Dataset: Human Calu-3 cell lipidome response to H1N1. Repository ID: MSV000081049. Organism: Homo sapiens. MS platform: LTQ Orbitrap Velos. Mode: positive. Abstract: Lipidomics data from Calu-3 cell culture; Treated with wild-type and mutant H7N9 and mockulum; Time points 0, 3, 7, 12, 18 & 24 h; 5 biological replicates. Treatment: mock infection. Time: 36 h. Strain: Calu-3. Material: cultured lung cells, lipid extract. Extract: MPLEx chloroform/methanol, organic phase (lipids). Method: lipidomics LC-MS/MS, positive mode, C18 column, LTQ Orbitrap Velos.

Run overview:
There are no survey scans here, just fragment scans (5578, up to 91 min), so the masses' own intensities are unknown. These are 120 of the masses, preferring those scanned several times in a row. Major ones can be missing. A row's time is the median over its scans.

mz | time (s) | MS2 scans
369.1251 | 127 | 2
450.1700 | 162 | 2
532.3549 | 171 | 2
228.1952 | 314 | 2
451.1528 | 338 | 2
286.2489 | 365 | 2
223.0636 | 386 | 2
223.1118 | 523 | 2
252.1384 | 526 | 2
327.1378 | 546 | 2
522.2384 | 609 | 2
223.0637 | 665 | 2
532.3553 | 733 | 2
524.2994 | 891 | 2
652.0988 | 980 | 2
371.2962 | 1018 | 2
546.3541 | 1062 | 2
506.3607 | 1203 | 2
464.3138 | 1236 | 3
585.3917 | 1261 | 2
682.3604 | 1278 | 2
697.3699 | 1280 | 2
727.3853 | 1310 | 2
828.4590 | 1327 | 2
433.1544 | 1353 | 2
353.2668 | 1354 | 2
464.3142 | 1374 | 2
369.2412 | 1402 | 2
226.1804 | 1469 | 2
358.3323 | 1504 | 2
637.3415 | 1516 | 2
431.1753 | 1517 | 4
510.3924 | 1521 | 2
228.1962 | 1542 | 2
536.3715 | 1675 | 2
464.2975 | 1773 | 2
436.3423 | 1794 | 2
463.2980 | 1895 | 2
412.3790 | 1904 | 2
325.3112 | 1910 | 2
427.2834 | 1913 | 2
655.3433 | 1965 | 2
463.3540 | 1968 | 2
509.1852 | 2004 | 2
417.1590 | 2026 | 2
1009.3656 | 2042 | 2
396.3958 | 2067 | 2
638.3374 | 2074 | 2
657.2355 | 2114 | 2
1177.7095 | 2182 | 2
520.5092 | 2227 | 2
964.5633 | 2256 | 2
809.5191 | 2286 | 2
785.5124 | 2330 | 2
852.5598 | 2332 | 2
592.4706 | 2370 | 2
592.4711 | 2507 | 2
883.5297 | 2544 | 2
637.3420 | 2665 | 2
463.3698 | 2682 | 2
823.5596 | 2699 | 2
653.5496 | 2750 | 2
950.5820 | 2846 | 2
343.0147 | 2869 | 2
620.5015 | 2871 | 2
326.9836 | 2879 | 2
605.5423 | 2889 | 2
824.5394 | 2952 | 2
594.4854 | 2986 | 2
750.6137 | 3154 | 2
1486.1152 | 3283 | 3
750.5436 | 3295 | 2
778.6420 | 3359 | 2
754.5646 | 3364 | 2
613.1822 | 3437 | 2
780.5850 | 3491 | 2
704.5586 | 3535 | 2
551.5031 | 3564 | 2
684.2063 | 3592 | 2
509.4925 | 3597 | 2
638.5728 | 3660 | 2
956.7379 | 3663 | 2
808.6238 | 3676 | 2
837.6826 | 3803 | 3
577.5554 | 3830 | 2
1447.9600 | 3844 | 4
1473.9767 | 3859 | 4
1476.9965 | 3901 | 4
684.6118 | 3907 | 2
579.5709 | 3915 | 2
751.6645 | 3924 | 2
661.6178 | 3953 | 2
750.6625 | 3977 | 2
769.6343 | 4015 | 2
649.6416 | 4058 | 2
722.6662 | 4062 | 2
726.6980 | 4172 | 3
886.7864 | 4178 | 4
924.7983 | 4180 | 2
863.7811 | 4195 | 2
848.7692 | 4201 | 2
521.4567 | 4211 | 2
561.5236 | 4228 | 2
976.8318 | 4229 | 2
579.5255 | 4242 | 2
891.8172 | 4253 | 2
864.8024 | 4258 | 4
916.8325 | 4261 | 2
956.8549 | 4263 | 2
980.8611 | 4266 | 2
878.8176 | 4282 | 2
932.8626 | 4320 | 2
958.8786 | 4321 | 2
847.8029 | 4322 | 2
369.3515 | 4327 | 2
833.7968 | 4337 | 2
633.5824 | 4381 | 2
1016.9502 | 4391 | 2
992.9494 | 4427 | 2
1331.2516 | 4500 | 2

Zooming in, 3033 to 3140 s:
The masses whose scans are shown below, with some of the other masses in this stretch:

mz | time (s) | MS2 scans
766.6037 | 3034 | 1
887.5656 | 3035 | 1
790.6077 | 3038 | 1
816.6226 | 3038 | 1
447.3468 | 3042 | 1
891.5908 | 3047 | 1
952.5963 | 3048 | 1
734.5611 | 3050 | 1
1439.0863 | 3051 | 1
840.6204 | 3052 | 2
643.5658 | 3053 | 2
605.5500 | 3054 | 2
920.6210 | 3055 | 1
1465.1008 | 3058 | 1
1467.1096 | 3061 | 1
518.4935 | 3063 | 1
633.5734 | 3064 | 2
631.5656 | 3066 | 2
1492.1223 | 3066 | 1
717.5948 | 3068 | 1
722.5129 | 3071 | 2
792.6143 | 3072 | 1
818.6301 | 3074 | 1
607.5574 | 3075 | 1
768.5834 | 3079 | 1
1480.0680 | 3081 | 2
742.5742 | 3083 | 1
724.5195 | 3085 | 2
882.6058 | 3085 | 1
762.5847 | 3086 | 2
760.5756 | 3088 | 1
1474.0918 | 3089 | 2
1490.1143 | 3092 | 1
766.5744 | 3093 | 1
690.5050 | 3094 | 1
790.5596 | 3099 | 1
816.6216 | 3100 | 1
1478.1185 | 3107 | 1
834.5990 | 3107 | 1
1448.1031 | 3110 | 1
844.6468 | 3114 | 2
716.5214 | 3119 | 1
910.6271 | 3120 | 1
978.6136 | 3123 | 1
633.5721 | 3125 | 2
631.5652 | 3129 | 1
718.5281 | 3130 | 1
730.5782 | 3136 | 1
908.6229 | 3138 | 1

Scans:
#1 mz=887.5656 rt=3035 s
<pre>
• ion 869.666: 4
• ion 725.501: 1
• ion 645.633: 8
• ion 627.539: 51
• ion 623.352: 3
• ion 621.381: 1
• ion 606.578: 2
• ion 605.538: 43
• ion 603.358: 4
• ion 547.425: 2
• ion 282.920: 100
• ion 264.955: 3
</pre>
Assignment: Best ion formula, uncertain: C47H84O13P+.

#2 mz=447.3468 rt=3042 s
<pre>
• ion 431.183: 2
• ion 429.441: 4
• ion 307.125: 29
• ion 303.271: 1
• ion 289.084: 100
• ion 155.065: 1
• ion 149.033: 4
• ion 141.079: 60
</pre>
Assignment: Best ion formula, uncertain: C28H47O4+. This scan alone may not settle the call. Some main peaks are unassigned, so the spectrum may be mixed.

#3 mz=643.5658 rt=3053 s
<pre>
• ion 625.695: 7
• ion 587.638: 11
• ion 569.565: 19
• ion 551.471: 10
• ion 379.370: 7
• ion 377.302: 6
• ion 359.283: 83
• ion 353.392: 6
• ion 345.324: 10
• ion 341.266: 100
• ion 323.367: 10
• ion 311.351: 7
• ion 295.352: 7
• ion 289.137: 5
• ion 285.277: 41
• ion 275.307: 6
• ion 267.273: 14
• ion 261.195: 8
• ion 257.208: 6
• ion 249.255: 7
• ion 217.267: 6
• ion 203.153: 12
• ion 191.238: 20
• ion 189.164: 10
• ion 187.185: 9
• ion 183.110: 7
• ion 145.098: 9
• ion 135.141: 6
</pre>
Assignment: Mass differences fit C2H2O3 to 569.565. Best ion formula, uncertain: C42H75O4+. This scan alone may not settle the call.

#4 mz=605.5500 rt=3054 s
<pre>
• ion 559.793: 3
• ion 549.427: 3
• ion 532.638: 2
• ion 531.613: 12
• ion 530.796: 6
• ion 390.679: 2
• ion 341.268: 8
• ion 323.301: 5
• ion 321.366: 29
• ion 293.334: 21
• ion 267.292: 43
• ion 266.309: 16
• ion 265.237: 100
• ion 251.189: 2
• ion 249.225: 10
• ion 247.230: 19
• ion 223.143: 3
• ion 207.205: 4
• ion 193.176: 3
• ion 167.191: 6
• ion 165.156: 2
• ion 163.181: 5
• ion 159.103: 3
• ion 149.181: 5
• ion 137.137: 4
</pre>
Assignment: Composition C39H73O4+; not identified further. This scan alone may not settle the call.

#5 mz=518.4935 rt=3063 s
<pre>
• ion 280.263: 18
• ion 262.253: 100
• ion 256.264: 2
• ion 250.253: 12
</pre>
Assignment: C34H64NO2+; most likely C34H65NO3 as [M+H-H2O]+. No structure assigned.

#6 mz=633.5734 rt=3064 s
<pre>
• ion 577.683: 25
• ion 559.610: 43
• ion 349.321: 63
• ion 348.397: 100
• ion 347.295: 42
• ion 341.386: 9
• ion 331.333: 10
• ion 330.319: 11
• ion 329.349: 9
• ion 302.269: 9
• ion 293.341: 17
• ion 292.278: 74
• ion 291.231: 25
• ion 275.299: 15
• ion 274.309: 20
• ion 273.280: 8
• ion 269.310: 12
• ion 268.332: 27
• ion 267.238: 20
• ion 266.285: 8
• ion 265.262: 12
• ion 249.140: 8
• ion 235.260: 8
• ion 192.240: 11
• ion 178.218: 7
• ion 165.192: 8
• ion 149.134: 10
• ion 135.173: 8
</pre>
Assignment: Composition C41H75O4+; not identified further. What was isolated is the M+2 isotope of that ion.

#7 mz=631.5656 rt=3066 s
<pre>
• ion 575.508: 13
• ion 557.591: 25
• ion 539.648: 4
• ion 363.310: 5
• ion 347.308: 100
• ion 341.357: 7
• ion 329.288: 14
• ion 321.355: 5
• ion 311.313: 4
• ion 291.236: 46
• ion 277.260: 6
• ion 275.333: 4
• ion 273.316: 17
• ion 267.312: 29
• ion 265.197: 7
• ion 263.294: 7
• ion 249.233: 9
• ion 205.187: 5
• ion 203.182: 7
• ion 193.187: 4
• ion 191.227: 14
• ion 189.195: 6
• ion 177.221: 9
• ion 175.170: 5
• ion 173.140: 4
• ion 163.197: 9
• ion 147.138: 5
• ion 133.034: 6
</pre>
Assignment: Best ion formula, uncertain: C41H75O4+. This scan alone may not settle the call.

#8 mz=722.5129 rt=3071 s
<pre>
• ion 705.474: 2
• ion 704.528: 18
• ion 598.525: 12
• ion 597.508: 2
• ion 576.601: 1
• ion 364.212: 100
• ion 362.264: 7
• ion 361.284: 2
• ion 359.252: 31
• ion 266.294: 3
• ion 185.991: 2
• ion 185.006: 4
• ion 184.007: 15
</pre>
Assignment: Composition C41H73NO7P+; not identified further. This scan alone may not settle the call.

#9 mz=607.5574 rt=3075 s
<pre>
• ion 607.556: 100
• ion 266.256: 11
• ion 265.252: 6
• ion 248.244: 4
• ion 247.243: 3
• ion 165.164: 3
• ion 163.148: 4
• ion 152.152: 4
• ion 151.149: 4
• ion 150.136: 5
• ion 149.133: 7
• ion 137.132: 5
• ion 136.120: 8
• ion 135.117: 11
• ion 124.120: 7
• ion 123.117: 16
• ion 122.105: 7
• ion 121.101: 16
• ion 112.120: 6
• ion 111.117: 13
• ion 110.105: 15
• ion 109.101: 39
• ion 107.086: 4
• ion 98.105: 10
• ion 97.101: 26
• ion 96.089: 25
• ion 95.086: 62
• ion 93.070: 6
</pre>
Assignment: Small ions: 123.117 C9H15+, 121.101 C9H13+, 109.101 C8H13+, 97.101 C7H13+, 95.086 C7H11+. No formula scored well. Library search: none.

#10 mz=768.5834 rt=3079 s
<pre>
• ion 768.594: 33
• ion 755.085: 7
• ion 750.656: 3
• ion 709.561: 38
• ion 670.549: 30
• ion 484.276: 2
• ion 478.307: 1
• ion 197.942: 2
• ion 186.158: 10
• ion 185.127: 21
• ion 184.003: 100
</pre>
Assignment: Best ion formula, uncertain: C44H81NO7P+. What was isolated is the M+2 isotope of that ion.

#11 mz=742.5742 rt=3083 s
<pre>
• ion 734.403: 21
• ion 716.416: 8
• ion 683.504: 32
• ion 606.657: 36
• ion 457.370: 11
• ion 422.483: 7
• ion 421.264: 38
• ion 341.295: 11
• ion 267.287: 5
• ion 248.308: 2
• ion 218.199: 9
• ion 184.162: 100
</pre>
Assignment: Best ion formula, uncertain: C42H81NO7P+. This scan alone may not settle the call. Some main peaks are unassigned, so the spectrum may be mixed.

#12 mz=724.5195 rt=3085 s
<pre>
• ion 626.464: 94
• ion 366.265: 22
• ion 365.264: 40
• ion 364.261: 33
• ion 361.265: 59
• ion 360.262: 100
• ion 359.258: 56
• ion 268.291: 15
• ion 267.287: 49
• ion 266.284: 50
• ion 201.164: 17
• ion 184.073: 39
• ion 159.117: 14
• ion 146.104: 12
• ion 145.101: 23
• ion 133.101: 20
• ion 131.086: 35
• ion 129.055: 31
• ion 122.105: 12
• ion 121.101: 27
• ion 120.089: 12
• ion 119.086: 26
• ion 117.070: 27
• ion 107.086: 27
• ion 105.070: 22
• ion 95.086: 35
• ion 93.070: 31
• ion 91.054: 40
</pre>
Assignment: Best ion formula, uncertain: C41H73NO7P+. Likely class: Glycerophospholipids. What was isolated is the M+2 isotope of that ion.

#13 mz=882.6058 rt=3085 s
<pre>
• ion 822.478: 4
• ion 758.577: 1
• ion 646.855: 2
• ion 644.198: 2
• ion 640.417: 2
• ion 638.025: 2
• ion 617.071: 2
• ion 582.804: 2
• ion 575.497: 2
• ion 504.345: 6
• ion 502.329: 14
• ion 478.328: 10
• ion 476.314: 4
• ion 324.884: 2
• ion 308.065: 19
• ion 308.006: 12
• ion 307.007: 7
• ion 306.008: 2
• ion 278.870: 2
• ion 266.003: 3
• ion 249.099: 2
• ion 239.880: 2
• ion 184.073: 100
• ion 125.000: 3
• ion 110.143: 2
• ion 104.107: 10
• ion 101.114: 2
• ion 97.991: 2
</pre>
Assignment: PC 44:10, C52H84NO8P, [M+H]+; phosphatidylcholine by its class-specific fragments.

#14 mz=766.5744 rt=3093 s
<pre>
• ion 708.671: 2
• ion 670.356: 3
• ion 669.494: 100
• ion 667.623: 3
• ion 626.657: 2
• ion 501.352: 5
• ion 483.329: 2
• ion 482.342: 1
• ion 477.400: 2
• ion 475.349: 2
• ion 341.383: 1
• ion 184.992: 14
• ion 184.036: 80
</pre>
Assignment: Best ion formula, uncertain: C44H81NO7P+. This scan alone may not settle the call.

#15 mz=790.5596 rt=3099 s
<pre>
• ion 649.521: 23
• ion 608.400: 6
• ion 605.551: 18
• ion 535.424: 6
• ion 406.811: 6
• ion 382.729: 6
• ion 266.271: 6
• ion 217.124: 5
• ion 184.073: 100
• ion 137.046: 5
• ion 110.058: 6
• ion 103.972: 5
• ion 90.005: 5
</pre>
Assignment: Best ion formula, uncertain: C42H81NO10P+. Likely class: Glycerophospholipids.

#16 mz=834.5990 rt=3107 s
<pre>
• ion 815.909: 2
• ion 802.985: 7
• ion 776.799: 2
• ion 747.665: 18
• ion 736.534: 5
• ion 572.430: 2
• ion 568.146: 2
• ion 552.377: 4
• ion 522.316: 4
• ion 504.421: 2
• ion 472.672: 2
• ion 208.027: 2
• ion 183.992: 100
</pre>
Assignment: Best ion formula, uncertain: C48H85NO8P+. This scan alone may not settle the call.

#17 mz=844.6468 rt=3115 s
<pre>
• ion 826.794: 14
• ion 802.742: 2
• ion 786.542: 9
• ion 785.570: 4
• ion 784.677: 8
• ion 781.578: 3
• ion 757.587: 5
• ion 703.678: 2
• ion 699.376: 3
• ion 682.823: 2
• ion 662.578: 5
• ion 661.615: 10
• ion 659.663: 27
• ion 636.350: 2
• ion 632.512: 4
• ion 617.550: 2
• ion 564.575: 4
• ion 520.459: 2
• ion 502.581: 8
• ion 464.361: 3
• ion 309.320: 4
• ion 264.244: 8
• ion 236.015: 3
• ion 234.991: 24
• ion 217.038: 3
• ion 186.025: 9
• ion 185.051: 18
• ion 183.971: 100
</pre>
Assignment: Best ion formula, uncertain: C47H91NO9P+. This scan alone may not settle the call.

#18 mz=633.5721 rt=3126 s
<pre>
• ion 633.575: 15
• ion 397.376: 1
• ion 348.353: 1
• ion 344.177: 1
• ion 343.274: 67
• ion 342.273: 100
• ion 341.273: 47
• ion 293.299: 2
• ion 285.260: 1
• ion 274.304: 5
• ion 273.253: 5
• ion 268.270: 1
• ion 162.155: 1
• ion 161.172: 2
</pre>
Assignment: Best ion formula, uncertain: C41H75O4+. What was isolated is the M+2 isotope of that ion.

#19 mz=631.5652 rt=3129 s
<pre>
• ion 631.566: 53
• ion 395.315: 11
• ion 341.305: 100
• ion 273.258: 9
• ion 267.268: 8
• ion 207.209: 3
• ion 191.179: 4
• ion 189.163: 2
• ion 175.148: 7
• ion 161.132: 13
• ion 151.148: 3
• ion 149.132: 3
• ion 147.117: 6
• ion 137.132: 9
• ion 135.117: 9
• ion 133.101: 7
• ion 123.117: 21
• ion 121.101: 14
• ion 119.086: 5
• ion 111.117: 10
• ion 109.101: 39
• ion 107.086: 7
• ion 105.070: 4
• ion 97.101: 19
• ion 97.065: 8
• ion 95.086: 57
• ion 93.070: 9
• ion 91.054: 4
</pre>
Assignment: C41H75O4+; most likely C41H76O5 as [M+H-H2O]+. No structure assigned. Likely class: Glycerolipids.

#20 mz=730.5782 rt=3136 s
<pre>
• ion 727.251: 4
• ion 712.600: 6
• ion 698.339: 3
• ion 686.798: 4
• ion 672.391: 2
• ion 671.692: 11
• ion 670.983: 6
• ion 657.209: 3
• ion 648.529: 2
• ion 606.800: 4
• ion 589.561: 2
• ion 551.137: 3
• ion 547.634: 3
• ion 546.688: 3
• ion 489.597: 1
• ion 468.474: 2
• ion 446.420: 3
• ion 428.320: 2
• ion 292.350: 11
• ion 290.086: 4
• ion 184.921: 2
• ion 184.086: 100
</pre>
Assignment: Best ion formula, uncertain: C41H81NO7P+. This scan alone may not settle the call.

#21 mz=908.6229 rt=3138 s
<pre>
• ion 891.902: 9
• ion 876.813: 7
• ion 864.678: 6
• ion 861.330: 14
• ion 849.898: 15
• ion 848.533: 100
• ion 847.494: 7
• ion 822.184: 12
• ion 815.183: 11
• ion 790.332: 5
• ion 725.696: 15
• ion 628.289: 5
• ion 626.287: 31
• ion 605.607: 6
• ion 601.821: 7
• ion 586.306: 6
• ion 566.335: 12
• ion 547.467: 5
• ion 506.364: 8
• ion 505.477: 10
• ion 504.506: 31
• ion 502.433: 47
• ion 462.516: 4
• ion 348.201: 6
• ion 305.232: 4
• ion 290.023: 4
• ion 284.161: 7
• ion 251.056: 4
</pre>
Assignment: Best ion formula, uncertain: C47H91NO13P+. This ion alone may not settle the call.

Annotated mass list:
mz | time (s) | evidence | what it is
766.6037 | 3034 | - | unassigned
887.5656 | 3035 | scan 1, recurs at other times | tentatively C47H84O13P+ (perhaps background, or a peak's tail)
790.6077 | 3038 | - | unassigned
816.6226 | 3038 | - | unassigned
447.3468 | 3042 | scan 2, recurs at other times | tentatively C28H47O4+ (the spectrum may be mixed) (perhaps background, or a peak's tail)
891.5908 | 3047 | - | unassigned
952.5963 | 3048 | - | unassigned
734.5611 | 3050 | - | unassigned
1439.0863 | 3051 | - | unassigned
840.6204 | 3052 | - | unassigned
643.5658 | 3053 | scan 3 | tentatively C42H75O4+
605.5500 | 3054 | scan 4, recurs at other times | probably C39H73O4+ (perhaps background, or a peak's tail)
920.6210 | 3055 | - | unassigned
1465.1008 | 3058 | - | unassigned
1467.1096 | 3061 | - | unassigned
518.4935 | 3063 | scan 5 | probably C34H65NO3 [M+H-H2O]+
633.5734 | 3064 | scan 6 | perhaps an isotope peak of C41H75O4+
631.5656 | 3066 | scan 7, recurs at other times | tentatively C41H75O4+ (perhaps background, or a peak's tail)
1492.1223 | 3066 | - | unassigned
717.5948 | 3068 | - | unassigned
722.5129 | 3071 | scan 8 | probably C41H73NO7P+
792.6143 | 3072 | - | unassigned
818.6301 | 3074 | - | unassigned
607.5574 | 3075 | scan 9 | unassigned
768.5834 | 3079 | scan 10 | perhaps an isotope peak of C44H81NO7P+
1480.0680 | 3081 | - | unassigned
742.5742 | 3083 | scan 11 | tentatively C42H81NO7P+ (the spectrum may be mixed)
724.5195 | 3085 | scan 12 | perhaps an isotope peak of C41H73NO7P+
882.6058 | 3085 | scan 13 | PC 44:10, C52H84NO8P [M+H]+
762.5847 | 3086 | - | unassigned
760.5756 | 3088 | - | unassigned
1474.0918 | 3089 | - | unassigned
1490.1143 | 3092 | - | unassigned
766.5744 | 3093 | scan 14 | tentatively C44H81NO7P+
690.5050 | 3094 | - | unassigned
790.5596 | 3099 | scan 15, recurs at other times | tentatively C42H81NO10P+ (perhaps background, or a peak's tail)
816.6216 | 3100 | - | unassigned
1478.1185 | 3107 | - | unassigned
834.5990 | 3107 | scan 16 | tentatively C48H85NO8P+
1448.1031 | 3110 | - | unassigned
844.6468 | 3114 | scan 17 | tentatively C47H91NO9P+
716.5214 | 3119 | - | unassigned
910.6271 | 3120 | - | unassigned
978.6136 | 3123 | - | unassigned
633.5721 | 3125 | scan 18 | perhaps an isotope peak of C41H75O4+
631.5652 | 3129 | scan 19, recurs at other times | probably C41H76O5 [M+H-H2O]+ (perhaps background, or a peak's tail)
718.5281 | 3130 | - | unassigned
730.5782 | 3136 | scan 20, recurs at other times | tentatively C41H81NO7P+ (perhaps background, or a peak's tail)
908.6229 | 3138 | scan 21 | tentatively C47H91NO13P+